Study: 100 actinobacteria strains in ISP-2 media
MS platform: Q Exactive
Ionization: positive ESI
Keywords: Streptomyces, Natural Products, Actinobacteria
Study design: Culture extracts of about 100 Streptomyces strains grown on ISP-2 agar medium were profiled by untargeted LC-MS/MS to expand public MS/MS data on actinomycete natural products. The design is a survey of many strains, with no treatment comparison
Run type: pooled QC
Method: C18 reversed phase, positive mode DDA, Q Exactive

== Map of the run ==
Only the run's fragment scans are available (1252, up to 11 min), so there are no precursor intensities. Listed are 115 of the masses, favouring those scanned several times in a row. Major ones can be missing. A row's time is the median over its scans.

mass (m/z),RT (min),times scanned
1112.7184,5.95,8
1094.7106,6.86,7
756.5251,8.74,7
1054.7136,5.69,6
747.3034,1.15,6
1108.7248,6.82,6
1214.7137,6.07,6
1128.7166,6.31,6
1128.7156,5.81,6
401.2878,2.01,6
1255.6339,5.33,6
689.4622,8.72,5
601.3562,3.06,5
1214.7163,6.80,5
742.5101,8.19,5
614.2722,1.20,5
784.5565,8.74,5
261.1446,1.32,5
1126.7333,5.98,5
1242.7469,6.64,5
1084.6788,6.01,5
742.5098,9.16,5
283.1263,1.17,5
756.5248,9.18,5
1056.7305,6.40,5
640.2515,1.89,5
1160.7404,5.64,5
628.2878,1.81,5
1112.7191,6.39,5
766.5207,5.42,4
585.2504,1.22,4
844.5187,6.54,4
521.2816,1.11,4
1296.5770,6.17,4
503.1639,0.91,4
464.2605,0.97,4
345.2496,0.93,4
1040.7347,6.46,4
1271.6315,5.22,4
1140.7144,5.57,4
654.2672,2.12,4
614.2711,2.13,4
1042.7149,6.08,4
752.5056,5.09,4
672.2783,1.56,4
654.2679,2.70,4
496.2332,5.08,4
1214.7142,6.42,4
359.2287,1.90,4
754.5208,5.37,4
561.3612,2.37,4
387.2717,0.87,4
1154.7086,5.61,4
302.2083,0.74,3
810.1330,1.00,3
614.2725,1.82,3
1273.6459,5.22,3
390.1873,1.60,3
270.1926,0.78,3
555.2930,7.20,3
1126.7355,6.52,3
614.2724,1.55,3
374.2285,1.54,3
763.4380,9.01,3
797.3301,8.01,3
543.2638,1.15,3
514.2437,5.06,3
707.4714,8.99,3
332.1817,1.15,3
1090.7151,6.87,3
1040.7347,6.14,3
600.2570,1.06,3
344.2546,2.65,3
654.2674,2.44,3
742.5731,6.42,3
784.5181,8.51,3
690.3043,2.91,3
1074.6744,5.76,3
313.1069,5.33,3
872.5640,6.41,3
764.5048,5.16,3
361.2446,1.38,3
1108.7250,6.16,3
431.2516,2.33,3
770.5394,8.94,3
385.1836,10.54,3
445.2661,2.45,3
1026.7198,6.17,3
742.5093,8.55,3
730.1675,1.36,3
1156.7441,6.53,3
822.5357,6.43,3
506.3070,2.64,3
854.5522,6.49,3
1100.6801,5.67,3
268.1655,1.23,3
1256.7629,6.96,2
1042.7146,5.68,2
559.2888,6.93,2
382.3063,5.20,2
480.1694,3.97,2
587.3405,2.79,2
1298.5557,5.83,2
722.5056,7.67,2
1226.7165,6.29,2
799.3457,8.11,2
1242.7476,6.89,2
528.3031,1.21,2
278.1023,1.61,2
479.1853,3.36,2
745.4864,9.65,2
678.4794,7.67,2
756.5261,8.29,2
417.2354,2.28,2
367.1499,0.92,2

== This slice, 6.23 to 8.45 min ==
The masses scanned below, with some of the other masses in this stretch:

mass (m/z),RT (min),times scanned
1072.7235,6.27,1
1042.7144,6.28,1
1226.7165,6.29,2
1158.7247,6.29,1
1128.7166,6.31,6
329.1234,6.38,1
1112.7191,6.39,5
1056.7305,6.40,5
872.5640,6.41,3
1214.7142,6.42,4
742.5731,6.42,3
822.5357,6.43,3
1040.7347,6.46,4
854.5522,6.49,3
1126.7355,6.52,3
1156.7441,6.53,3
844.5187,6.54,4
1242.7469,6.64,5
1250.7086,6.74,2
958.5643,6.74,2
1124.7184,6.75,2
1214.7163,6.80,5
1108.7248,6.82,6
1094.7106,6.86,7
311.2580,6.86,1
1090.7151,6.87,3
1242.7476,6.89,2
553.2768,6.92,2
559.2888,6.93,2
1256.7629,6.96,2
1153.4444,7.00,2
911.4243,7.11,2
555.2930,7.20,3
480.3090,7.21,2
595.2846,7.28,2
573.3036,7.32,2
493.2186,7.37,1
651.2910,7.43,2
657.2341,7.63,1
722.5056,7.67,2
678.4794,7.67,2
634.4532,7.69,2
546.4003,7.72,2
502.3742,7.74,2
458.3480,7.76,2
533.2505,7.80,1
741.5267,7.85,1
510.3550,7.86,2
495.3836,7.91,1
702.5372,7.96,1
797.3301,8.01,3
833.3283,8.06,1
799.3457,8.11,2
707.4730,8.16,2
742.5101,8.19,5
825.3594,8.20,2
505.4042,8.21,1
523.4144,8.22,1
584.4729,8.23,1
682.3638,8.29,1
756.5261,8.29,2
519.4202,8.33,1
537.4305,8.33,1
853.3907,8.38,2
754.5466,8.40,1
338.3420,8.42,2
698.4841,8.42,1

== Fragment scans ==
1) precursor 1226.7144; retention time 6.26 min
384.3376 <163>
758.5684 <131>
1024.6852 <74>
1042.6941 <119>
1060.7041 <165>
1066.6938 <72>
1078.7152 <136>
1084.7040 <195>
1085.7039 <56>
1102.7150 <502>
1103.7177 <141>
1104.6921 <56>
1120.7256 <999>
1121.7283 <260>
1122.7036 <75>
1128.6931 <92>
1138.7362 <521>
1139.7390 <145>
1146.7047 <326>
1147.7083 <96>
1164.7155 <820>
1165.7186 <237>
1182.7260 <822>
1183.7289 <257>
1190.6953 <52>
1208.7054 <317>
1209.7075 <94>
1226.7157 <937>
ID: Mass differences fit H2O to 1208.7054, CO2 to 1182.7260. No confident formula. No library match.

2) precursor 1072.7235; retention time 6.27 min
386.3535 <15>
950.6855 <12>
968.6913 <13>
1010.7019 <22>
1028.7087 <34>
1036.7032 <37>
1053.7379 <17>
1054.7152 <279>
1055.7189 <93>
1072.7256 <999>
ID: Mass differences fit H2O to 1054.7152, 2 H2O to 1036.7032. No confident formula. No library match.

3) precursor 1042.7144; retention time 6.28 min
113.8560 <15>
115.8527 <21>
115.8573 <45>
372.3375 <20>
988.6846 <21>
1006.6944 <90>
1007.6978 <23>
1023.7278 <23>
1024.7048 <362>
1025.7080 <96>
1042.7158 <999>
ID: Mass differences fit H2O to 1024.7048, 2 H2O to 1006.6944. No confident formula. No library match.

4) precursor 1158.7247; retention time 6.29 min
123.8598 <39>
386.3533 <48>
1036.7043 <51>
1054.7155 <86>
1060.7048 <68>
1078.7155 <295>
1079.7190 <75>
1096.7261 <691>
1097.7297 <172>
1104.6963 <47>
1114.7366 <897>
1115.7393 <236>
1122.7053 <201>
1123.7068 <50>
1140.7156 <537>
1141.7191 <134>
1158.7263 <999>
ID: Mass differences fit H2O to 1140.7156, 2 H2O to 1122.7053, CO2 to 1114.7366. No confident formula. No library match.

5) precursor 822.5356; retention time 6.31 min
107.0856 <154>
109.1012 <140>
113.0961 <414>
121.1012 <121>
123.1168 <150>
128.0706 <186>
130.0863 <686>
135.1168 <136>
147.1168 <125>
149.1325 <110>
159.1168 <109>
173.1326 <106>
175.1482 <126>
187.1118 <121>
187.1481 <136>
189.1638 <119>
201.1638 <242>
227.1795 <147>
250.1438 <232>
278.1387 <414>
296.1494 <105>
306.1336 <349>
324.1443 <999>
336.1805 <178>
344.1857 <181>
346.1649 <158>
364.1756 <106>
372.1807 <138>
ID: Tentative composition C45H76NO12+. (p = 0.54).
Peaks:
m/z 107.0856 C8H11+
m/z 109.1012 C8H13+
m/z 113.0961 C7H13O+
m/z 121.1012 C9H13+
m/z 123.1168 C9H15+
m/z 128.0706 C6H10NO2+
m/z 130.0863 C6H12NO2+
m/z 135.1168 C10H15+
m/z 147.1168 C11H15+
m/z 149.1325 C11H17+
m/z 159.1168 C12H15+
m/z 173.1326 C13H17+
m/z 175.1482 C13H19+
m/z 187.1118 C13H15O+
m/z 187.1481 C14H19+
m/z 189.1638 C14H21+
m/z 201.1638 C15H21+
m/z 227.1795 C17H23+
m/z 250.1438 C14H20NO3+
m/z 278.1387 C15H20NO4+
m/z 296.1494 C15H22NO5+
m/z 306.1336 C16H20NO5+
m/z 324.1443 C16H22NO6+
m/z 336.1805 C18H26NO5+
m/z 344.1857 C20H26NO4+
m/z 346.1649 C19H24NO5+
m/z 364.1756 C19H26NO6+
m/z 372.1807 C21H26NO5+
Structure candidates for C45H75NO12 [M+H]+, most likely first:
Meridamycin, CCC1=CCC(C(C)=CC(C)C(C)O)OC(=O)C2CCCCN2C(=O)C(=O)C2(O)OC(CCC2C)CC(O)C(C)C(O)CC(O)CC(O)C(C)=CC(C)CC(C)C1O, p=16%
none of these, p=84%

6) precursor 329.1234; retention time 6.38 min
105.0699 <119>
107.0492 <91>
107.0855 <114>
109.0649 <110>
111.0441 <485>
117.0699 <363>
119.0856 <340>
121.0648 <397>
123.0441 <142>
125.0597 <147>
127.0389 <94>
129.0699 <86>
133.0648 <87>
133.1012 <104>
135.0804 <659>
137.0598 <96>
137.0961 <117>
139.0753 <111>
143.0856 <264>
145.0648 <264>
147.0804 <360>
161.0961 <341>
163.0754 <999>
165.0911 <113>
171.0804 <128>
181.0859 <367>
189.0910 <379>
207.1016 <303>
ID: Ion C15H21O8+, likely [M+H]+ of C15H20O8; structure open. (p = 0.89).
Peaks:
m/z 105.0699 C8H9+
m/z 107.0492 C7H7O+
m/z 107.0855 C8H11+
m/z 109.0649 C7H9O+
m/z 111.0441 C6H7O2+
m/z 117.0699 C9H9+
m/z 119.0856 C9H11+
m/z 121.0648 C8H9O+
m/z 123.0441 C7H7O2+
m/z 125.0597 C7H9O2+
m/z 127.0389 C6H7O3+
m/z 129.0699 C10H9+
m/z 133.0648 C9H9O+
m/z 133.1012 C10H13+
m/z 135.0804 C9H11O+
m/z 137.0598 C8H9O2+
m/z 137.0961 C9H13O+
m/z 139.0753 C8H11O2+
m/z 143.0856 C11H11+
m/z 145.0648 C10H9O+
m/z 147.0804 C10H11O+
m/z 161.0961 C11H13O+
m/z 163.0754 C10H11O2+
m/z 165.0911 C10H13O2+
m/z 171.0804 C12H11O+
m/z 181.0859 C10H13O3+
m/z 189.0910 C12H13O2+
m/z 207.1016 C12H15O3+

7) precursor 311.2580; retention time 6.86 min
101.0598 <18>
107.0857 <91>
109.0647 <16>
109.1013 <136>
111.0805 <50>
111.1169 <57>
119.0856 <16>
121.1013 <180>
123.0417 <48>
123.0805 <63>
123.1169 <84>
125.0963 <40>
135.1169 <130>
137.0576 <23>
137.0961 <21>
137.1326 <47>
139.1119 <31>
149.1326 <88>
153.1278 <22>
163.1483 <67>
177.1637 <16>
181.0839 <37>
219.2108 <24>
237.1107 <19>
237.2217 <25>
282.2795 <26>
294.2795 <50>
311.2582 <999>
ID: Ion formula C19H35O3+; adduct and structure open. (p = 1.00).
Peaks:
m/z 101.0598 C5H9O2+
m/z 107.0857 C8H11+
m/z 109.0647 C7H9O+
m/z 109.1013 C8H13+
m/z 111.0805 C7H11O+
m/z 111.1169 C8H15+
m/z 119.0856 C9H11+
m/z 121.1013 C9H13+
m/z 123.0805 C8H11O+
m/z 123.1169 C9H15+
m/z 125.0963 C8H13O+
m/z 135.1169 C10H15+
m/z 137.0961 C9H13O+
m/z 137.1326 C10H17+
m/z 139.1119 C9H15O+
m/z 149.1326 C11H17+
m/z 153.1278 C10H17O+
m/z 163.1483 C12H19+
m/z 177.1637 C13H21+
m/z 219.2108 C16H27+ (loss of C3H8O3)
m/z 237.2217 C16H29O+ (loss of C3H6O2)
m/z 311.2582 precursor

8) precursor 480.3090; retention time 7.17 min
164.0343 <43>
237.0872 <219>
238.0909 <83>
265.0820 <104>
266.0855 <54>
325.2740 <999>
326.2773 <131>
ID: Ion formula C23H47NO7P+; adduct and structure open. (p = 0.95). Likely class: Glycerophospholipids.
Peaks:
m/z 164.0343 C8H6NO3+
m/z 325.2740 C20H37O3+

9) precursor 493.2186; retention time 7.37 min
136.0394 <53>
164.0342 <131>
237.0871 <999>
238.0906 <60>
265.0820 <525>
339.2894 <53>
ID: Ion C24H33N2O9+, likely [M+H]+ of C24H32N2O9; structure open. (p = 0.96). Likely class: Benzene and substituted derivatives.
Peaks:
m/z 136.0394 C7H6NO2+
m/z 164.0342 C8H6NO3+
m/z 237.0871 C11H13N2O4+
m/z 265.0820 C12H13N2O5+
Structure candidates for C24H32N2O9 [M+H]+, most likely first:
Antimycin A5b, CCC1C(=O)OC(C)C(NC(=O)c2cccc(NC=O)c2O)C(=O)OC(C)C1OC(=O)CC(C)C, p=10%
CCCC1C(=O)OC(C)C(NC(=O)c2cccc(NC=O)c2O)C(=O)OC(C)C1OC(=O)C(C)C (in silico), p=6%
CCCCC1C(=O)OC(C)C(NC(=O)c2cccc(NC=O)c2O)C(=O)OC(C)C1OC(=O)CC (in silico), p=3%
none of these, p=81%

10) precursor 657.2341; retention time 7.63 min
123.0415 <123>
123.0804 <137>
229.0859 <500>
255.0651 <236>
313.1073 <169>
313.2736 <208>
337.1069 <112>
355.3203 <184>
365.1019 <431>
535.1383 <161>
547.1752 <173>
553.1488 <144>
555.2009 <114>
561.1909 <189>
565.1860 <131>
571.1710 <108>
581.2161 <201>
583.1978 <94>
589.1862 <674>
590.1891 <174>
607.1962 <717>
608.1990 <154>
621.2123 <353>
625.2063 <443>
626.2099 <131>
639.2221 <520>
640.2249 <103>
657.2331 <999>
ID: Ion C37H37O11+, likely [M+H]+ of C37H36O11; structure open. (p = 0.96).
Peaks:
m/z 123.0804 C8H11O+
m/z 229.0859 C14H13O3+
m/z 255.0651 C15H11O4+
m/z 313.1073 C18H17O5+
m/z 337.1069 C20H17O5+
m/z 365.1019 C21H17O6+
m/z 547.1752 C34H27O7+
m/z 553.1488 C32H25O9+
m/z 555.2009 C33H31O8+
m/z 561.1909 C35H29O7+
m/z 565.1860 C34H29O8+ (loss of C3H8O3)
m/z 581.2161 C35H33O8+ (loss of C2H4O3)
m/z 583.1978 C34H31O9+ (loss of C3H6O2)
m/z 589.1862 C36H29O8+
m/z 607.1962 C36H31O9+
m/z 621.2123 C37H33O9+ (loss of 2 H2O)
m/z 625.2063 C36H33O10+ (loss of CH4O)
m/z 639.2221 C37H35O10+ (loss of H2O)
m/z 657.2331 precursor

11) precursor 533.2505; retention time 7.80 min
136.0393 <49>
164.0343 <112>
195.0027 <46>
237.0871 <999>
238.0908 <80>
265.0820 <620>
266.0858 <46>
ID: Ion C27H37N2O9+, likely [M+H]+ of C27H36N2O9; structure open. (p = 0.93). Likely class: Benzene and substituted derivatives.
Peaks:
m/z 136.0393 C7H6NO2+
m/z 164.0343 C8H6NO3+
m/z 237.0871 C11H13N2O4+
m/z 265.0820 C12H13N2O5+

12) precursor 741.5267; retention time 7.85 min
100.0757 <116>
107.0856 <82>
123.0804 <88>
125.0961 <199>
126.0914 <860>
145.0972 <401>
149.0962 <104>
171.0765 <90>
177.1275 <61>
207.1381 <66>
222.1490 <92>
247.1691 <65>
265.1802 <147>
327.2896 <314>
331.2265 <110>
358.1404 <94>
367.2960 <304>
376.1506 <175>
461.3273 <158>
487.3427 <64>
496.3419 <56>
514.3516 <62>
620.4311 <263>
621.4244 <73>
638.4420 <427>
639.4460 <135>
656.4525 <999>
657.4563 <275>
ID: Ion C40H73N2O10+, likely [M+NH4]+ of C40H69NO10; structure open. (p = 0.97).
Peaks:
m/z 100.0757 C5H10NO+
m/z 107.0856 C8H11+
m/z 123.0804 C8H11O+
m/z 125.0961 C8H13O+
m/z 126.0914 C7H12NO+
m/z 145.0972 C6H13N2O2+
m/z 149.0962 C10H13O+
m/z 171.0765 C7H11N2O3+
m/z 177.1275 C12H17O+
m/z 207.1381 C13H19O2+
m/z 222.1490 C13H20NO2+
m/z 247.1691 C16H23O2+
m/z 265.1802 C16H25O3+
m/z 327.2896 C20H39O3+
m/z 331.2265 C21H31O3+
m/z 367.2960 C21H39N2O3+
m/z 376.1506 C20H24O7+•
m/z 461.3273 C28H45O5+
m/z 638.4420 C39H60NO6+
m/z 656.4525 C39H62NO7+
Structure candidates for C40H69NO10 [M+NH4]+, most likely first:
COC1CC(CC2CCC(C)C(C(C)C(N)=O)O2)OC2(OC(C)(C3CCC(C)(C4OC(C5OC(O)(CO)C(C)CC5C)CC4C)O3)CC2C)C1C (in silico), p=13%
COC1CC(CC(O)CCC(C)C=C(C)C(N)=O)OC2(OC(C)(C3CCC(C)(C4OC(C5OC(O)(CO)C(C)CC5C)CC4C)O3)CC2C)C1C (in silico), p=3%
none of these, p=84%

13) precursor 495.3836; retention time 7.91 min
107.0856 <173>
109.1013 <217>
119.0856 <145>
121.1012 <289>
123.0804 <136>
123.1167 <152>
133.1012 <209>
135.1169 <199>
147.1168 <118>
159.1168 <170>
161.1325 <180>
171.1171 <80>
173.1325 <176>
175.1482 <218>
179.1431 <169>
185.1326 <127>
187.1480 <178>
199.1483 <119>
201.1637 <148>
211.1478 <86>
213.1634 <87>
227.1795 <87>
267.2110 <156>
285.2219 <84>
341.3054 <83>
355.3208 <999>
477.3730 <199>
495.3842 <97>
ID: Ion formula C33H51O3+; adduct and structure open. (p = 0.99).
Peaks:
m/z 107.0856 C8H11+
m/z 109.1013 C8H13+
m/z 119.0856 C9H11+
m/z 121.1012 C9H13+
m/z 123.0804 C8H11O+
m/z 123.1167 C9H15+
m/z 133.1012 C10H13+
m/z 135.1169 C10H15+
m/z 147.1168 C11H15+
m/z 159.1168 C12H15+
m/z 161.1325 C12H17+
m/z 171.1171 C13H15+
m/z 173.1325 C13H17+
m/z 175.1482 C13H19+
m/z 179.1431 C12H19O+
m/z 185.1326 C14H17+
m/z 187.1480 C14H19+
m/z 199.1483 C15H19+
m/z 201.1637 C15H21+
m/z 211.1478 C16H19+
m/z 213.1634 C16H21+
m/z 227.1795 C17H23+
m/z 267.2110 C20H27+
m/z 285.2219 C20H29O+
m/z 341.3054 C21H41O3+
m/z 355.3208 C22H43O3+
m/z 477.3730 C33H49O2+ (loss of H2O)
m/z 495.3842 precursor

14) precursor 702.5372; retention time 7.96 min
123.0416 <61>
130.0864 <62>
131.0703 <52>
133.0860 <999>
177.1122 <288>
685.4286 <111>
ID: Ion C35H76NO12+, likely [M+NH4]+ of C35H72O12; structure open. (p = 0.91). Likely class: Organooxygen compounds.
Peaks:
m/z 131.0703 C6H11O3+
m/z 133.0860 C6H13O3+
m/z 177.1122 C8H17O4+
Structure candidates for C35H72O12 [M+NH4]+, most likely first:
CCCCCCCCCCCCCOCCOCCOCCOCCOCCOCCOCCOCCOCCOCCOCCO, p=25%
CC(C)CCCCCCCCCCOCCOCCOCCOCCOCCOCCOCCOCCOCCOCCOCCO, p=11%
none of these, p=64%

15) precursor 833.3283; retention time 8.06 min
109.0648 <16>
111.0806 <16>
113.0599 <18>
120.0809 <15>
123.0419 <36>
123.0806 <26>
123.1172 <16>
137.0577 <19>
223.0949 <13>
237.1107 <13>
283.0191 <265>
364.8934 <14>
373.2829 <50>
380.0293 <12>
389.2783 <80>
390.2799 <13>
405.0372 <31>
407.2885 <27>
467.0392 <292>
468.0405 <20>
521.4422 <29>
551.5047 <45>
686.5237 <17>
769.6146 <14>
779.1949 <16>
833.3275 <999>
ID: Low-mass fragments fit 123.1172 C9H15+, 123.0806 C8H11O+, 120.0809 C8H10N+, 113.0599 C6H9O2+, 111.0806 C7H11O+, 109.0648 C7H9O+. No confident formula. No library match.

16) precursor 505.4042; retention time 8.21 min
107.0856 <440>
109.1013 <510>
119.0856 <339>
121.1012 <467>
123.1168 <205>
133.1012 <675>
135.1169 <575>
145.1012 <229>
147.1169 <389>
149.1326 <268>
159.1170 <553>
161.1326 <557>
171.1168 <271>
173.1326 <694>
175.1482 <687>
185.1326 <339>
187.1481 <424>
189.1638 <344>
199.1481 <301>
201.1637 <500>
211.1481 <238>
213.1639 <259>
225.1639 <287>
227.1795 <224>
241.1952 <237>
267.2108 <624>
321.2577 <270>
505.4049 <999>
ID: Ion formula C35H53O2+; adduct and structure open. Another ion of the same compound would help confirm this. (p = 0.94).
Peaks:
m/z 107.0856 C8H11+
m/z 109.1013 C8H13+
m/z 119.0856 C9H11+
m/z 121.1012 C9H13+
m/z 123.1168 C9H15+
m/z 133.1012 C10H13+
m/z 135.1169 C10H15+
m/z 145.1012 C11H13+
m/z 147.1169 C11H15+
m/z 149.1326 C11H17+
m/z 159.1170 C12H15+
m/z 161.1326 C12H17+
m/z 171.1168 C13H15+
m/z 173.1326 C13H17+
m/z 175.1482 C13H19+
m/z 185.1326 C14H17+
m/z 187.1481 C14H19+
m/z 189.1638 C14H21+
m/z 199.1481 C15H19+
m/z 201.1637 C15H21+
m/z 211.1481 C16H19+
m/z 213.1639 C16H21+
m/z 225.1639 C17H21+
m/z 227.1795 C17H23+
m/z 241.1952 C18H25+
m/z 267.2108 C20H27+
m/z 321.2577 C24H33+
m/z 505.4049 precursor

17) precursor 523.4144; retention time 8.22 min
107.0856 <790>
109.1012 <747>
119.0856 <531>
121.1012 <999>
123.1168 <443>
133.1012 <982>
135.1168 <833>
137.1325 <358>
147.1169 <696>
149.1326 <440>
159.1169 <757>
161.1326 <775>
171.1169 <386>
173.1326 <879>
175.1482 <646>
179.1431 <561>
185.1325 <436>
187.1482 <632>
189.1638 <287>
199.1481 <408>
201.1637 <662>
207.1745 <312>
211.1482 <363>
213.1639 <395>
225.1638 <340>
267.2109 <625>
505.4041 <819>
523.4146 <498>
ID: Ion formula C35H55O3+; adduct and structure open. (p = 0.98).
Peaks:
m/z 107.0856 C8H11+
m/z 109.1012 C8H13+
m/z 119.0856 C9H11+
m/z 121.1012 C9H13+
m/z 123.1168 C9H15+
m/z 133.1012 C10H13+
m/z 135.1168 C10H15+
m/z 137.1325 C10H17+
m/z 147.1169 C11H15+
m/z 149.1326 C11H17+
m/z 159.1169 C12H15+
m/z 161.1326 C12H17+
m/z 171.1169 C13H15+
m/z 173.1326 C13H17+
m/z 175.1482 C13H19+
m/z 179.1431 C12H19O+
m/z 185.1325 C14H17+
m/z 187.1482 C14H19+
m/z 189.1638 C14H21+
m/z 199.1481 C15H19+
m/z 201.1637 C15H21+
m/z 207.1745 C14H23O+
m/z 211.1482 C16H19+
m/z 213.1639 C16H21+
m/z 225.1638 C17H21+
m/z 267.2109 C20H27+
m/z 505.4041 C35H53O2+ (loss of H2O)
m/z 523.4146 precursor

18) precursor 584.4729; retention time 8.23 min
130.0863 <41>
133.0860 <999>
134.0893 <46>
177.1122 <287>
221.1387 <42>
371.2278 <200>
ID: Tentative composition C30H66NO9+. (p = 0.66). Likely class: Organooxygen compounds.
Peaks:
m/z 133.0860 C6H13O3+
m/z 177.1122 C8H17O4+
m/z 221.1387 C10H21O5+
m/z 371.2278 C16H35O9+
Structure candidates for C30H62O9 [M+NH4]+, most likely first:
CCCCCCCCCCCCCCOCCOCCOCCOCCOCCOCCOCCOCCO, p=47%
none of these, p=53%

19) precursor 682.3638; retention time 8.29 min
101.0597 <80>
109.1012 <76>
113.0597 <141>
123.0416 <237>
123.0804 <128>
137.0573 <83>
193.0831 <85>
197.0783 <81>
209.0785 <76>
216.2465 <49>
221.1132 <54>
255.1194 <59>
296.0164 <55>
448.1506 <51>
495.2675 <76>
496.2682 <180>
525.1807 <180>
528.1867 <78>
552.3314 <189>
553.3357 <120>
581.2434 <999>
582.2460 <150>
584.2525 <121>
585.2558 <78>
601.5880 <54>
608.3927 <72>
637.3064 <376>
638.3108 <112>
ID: Level 4: C37H44FN9O3 | [M+H]+.
Peaks:
m/z 101.0597 C5H9O2+
m/z 109.1012 C8H13+
m/z 113.0597 C6H9O2+
m/z 123.0804 C8H11O+
m/z 193.0831 C7H9N6O+
m/z 197.0783 C6H9N6O2+
m/z 255.1194 C9H15N6O3+
m/z 448.1506 C25H18N7O2+
m/z 496.2682 C28H32N8O+•
m/z 525.1807 C27H22FN8O3+
m/z 581.2434 C31H30FN8O3+
m/z 584.2525 C30H31FN9O3+ (loss of C7H14)
m/z 637.3064 C35H38FN8O3+ (loss of C2H7N)

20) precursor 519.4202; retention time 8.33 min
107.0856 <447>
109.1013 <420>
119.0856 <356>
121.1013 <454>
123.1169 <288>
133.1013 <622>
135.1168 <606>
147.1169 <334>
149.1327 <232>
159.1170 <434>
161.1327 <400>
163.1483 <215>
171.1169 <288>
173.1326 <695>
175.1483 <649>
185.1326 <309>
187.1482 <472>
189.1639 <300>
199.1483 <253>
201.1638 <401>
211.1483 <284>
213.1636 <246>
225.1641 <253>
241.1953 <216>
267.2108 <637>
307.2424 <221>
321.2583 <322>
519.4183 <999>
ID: Ion formula C36H55O2+; adduct and structure open. Another ion of the same compound would help confirm this. (p = 0.95).
Peaks:
m/z 107.0856 C8H11+
m/z 109.1013 C8H13+
m/z 119.0856 C9H11+
m/z 121.1013 C9H13+
m/z 123.1169 C9H15+
m/z 133.1013 C10H13+
m/z 135.1168 C10H15+
m/z 147.1169 C11H15+
m/z 149.1327 C11H17+
m/z 159.1170 C12H15+
m/z 161.1327 C12H17+
m/z 163.1483 C12H19+
m/z 171.1169 C13H15+
m/z 173.1326 C13H17+
m/z 175.1483 C13H19+
m/z 185.1326 C14H17+
m/z 187.1482 C14H19+
m/z 189.1639 C14H21+
m/z 199.1483 C15H19+
m/z 201.1638 C15H21+
m/z 211.1483 C16H19+
m/z 213.1636 C16H21+
m/z 225.1641 C17H21+
m/z 241.1953 C18H25+
m/z 267.2108 C20H27+
m/z 307.2424 C23H31+
m/z 321.2583 C24H33+
m/z 519.4183 precursor

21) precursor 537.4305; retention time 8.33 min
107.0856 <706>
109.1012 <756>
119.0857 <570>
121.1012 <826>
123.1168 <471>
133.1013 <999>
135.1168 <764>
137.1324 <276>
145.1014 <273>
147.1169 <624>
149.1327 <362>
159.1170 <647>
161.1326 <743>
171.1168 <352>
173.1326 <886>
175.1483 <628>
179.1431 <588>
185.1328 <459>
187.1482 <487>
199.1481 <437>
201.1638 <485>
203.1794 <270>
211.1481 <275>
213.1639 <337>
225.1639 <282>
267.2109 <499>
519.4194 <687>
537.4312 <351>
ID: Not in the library, but it fragments like Dehydroeburicoic acid (C=C(CCC(C(=O)O)C1CCC2(C)C3=CCC4C(C)(CCC(O)C4(C)C)C3=CCC12C)C(C)C) offset by +68.0626 = +C5H8. (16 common, 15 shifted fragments) Likely C36H56O3, observed as [M+H]+. The formula is firmer than the structure.
Peaks:
m/z 107.0856 C8H11+
m/z 109.1012 C8H13+
m/z 119.0857 C9H11+
m/z 121.1012 C9H13+
m/z 123.1168 C9H15+
m/z 133.1013 C10H13+
m/z 135.1168 C10H15+
m/z 137.1324 C10H17+
m/z 145.1014 C11H13+
m/z 147.1169 C11H15+
m/z 149.1327 C11H17+
m/z 159.1170 C12H15+
m/z 161.1326 C12H17+
m/z 171.1168 C13H15+
m/z 173.1326 C13H17+
m/z 175.1483 C13H19+
m/z 185.1328 C14H17+
m/z 187.1482 C14H19+
m/z 199.1481 C15H19+
m/z 201.1638 C15H21+
m/z 203.1794 C15H23+
m/z 211.1481 C16H19+
m/z 213.1639 C16H21+
m/z 225.1639 C17H21+
m/z 267.2109 C20H27+
m/z 537.4312 precursor

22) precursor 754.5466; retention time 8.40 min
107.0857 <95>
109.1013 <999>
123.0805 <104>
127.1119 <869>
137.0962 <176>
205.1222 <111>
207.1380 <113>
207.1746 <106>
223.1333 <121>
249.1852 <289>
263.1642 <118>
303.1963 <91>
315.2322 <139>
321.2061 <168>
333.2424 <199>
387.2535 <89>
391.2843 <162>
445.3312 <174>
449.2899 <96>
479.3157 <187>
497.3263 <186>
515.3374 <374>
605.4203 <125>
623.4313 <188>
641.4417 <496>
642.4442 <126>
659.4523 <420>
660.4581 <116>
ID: Ion C42H76NO10+, likely [M+NH4]+ of C42H72O10; structure open. (p = 0.97).
Peaks:
m/z 107.0857 C8H11+
m/z 109.1013 C8H13+
m/z 123.0805 C8H11O+
m/z 127.1119 C8H15O+
m/z 137.0962 C9H13O+
m/z 205.1222 C13H17O2+
m/z 207.1380 C13H19O2+
m/z 207.1746 C14H23O+
m/z 223.1333 C13H19O3+
m/z 249.1852 C16H25O2+
m/z 263.1642 C16H23O3+
m/z 303.1963 C19H27O3+
m/z 315.2322 C21H31O2+
m/z 321.2061 C19H29O4+
m/z 333.2424 C21H33O3+
m/z 387.2535 C24H35O4+
m/z 391.2843 C24H39O4+
m/z 445.3312 C28H45O4+
m/z 449.2899 C26H41O6+
m/z 623.4313 C39H59O6+
m/z 641.4417 C39H61O7+
m/z 659.4523 C39H63O8+

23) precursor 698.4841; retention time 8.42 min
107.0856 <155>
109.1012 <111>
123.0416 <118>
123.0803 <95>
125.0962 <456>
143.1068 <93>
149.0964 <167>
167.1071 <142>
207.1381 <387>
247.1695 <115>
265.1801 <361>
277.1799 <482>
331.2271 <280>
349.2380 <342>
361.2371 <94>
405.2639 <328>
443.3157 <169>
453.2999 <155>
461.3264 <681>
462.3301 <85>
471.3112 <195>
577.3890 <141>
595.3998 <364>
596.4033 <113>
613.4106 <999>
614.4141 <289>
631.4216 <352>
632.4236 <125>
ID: Ion C38H68NO10+, likely [M+NH4]+ of C38H64O10; structure open. (p = 0.98).
Peaks:
m/z 107.0856 C8H11+
m/z 109.1012 C8H13+
m/z 123.0803 C8H11O+
m/z 125.0962 C8H13O+
m/z 143.1068 C8H15O2+
m/z 149.0964 C10H13O+
m/z 167.1071 C10H15O2+
m/z 207.1381 C13H19O2+
m/z 247.1695 C16H23O2+
m/z 265.1801 C16H25O3+
m/z 277.1799 C17H25O3+
m/z 331.2271 C21H31O3+
m/z 349.2380 C21H33O4+
m/z 361.2371 C22H33O4+
m/z 405.2639 C24H37O5+
m/z 461.3264 C28H45O5+
m/z 595.3998 C37H55O6+
m/z 613.4106 C37H57O7+
m/z 631.4216 C37H59O8+

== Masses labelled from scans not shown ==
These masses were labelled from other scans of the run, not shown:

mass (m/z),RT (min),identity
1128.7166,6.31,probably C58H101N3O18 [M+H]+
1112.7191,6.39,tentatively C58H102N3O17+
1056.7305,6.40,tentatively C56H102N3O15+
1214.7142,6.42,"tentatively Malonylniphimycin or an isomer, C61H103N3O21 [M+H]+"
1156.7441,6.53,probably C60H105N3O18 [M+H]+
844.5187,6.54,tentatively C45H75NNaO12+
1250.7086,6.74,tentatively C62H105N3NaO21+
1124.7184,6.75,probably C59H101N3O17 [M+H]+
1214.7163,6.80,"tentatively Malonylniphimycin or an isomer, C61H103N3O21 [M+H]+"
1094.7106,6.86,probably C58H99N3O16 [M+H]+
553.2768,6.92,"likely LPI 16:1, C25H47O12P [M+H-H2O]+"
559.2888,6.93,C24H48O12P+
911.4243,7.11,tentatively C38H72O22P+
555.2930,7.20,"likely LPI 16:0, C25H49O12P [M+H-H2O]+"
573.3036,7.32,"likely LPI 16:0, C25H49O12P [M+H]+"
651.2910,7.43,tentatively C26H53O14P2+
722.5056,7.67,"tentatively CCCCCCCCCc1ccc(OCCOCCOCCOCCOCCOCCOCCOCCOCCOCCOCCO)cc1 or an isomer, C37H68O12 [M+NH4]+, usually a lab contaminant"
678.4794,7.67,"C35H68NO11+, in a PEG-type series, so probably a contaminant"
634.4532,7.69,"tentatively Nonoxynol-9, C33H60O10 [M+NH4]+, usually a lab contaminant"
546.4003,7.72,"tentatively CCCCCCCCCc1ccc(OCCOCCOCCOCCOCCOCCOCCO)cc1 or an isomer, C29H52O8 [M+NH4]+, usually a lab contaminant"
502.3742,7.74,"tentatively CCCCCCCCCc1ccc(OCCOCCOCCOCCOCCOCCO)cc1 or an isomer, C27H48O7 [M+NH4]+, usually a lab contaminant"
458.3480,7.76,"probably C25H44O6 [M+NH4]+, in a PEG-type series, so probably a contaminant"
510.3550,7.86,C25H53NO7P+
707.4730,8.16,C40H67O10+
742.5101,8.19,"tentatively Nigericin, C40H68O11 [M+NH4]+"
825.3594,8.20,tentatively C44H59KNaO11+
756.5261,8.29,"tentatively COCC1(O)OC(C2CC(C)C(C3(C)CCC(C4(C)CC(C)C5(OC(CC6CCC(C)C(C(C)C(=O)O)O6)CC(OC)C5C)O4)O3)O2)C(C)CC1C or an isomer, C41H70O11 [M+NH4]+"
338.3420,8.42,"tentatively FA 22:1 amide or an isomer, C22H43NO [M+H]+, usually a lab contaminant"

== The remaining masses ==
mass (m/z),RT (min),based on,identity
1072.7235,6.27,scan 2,unassigned
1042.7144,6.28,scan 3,unassigned
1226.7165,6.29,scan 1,unassigned
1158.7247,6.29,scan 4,unassigned
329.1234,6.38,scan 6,probably C15H20O8 [M+H]+
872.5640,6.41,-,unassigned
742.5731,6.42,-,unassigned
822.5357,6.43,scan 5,tentatively C45H76NO12+
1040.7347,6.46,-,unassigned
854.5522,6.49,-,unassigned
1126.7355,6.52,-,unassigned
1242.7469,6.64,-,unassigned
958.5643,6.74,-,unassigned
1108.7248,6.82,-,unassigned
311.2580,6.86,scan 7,C19H35O3+
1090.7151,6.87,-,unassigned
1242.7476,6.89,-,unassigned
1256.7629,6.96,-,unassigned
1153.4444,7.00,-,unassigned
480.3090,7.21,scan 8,C23H47NO7P+
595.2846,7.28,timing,probably [M+Na]+ of the molecule that gives 573.3036 (likely LPI 16:0)
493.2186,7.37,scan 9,probably C24H32N2O9 [M+H]+
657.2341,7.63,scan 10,probably C37H36O11 [M+H]+
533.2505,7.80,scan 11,probably C27H36N2O9 [M+H]+
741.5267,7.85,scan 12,probably C40H69NO10 [M+NH4]+
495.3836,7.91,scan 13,C33H51O3+
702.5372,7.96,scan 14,probably C35H72O12 [M+NH4]+
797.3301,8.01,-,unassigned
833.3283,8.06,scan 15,unassigned
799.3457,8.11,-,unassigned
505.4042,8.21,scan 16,probably C35H53O2+
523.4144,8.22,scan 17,C35H55O3+
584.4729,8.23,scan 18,"tentatively C30H66NO9+, in a PEG-type series, so probably a contaminant"
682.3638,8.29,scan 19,probably C37H44FN9O3 [M+H]+
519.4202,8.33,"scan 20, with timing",probably [M+H-H2O]+ of the molecule that gives 537.4305 (C36H56O3)
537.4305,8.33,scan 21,probably C36H56O3 [M+H]+
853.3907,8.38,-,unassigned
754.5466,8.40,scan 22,probably C42H72O10 [M+NH4]+
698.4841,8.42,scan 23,probably C38H64O10 [M+NH4]+

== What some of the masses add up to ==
- At 7.32 min, 2 masses probably come from one molecule, likely LPI 16:0 (C25H49O12P): 573.3036 [M+H]+ and 595.2846 [M+Na]+.
- At 8.33 min, 2 masses probably come from one molecule, C36H56O3: 537.4305 [M+H]+ and 519.4202 [M+H-H2O]+.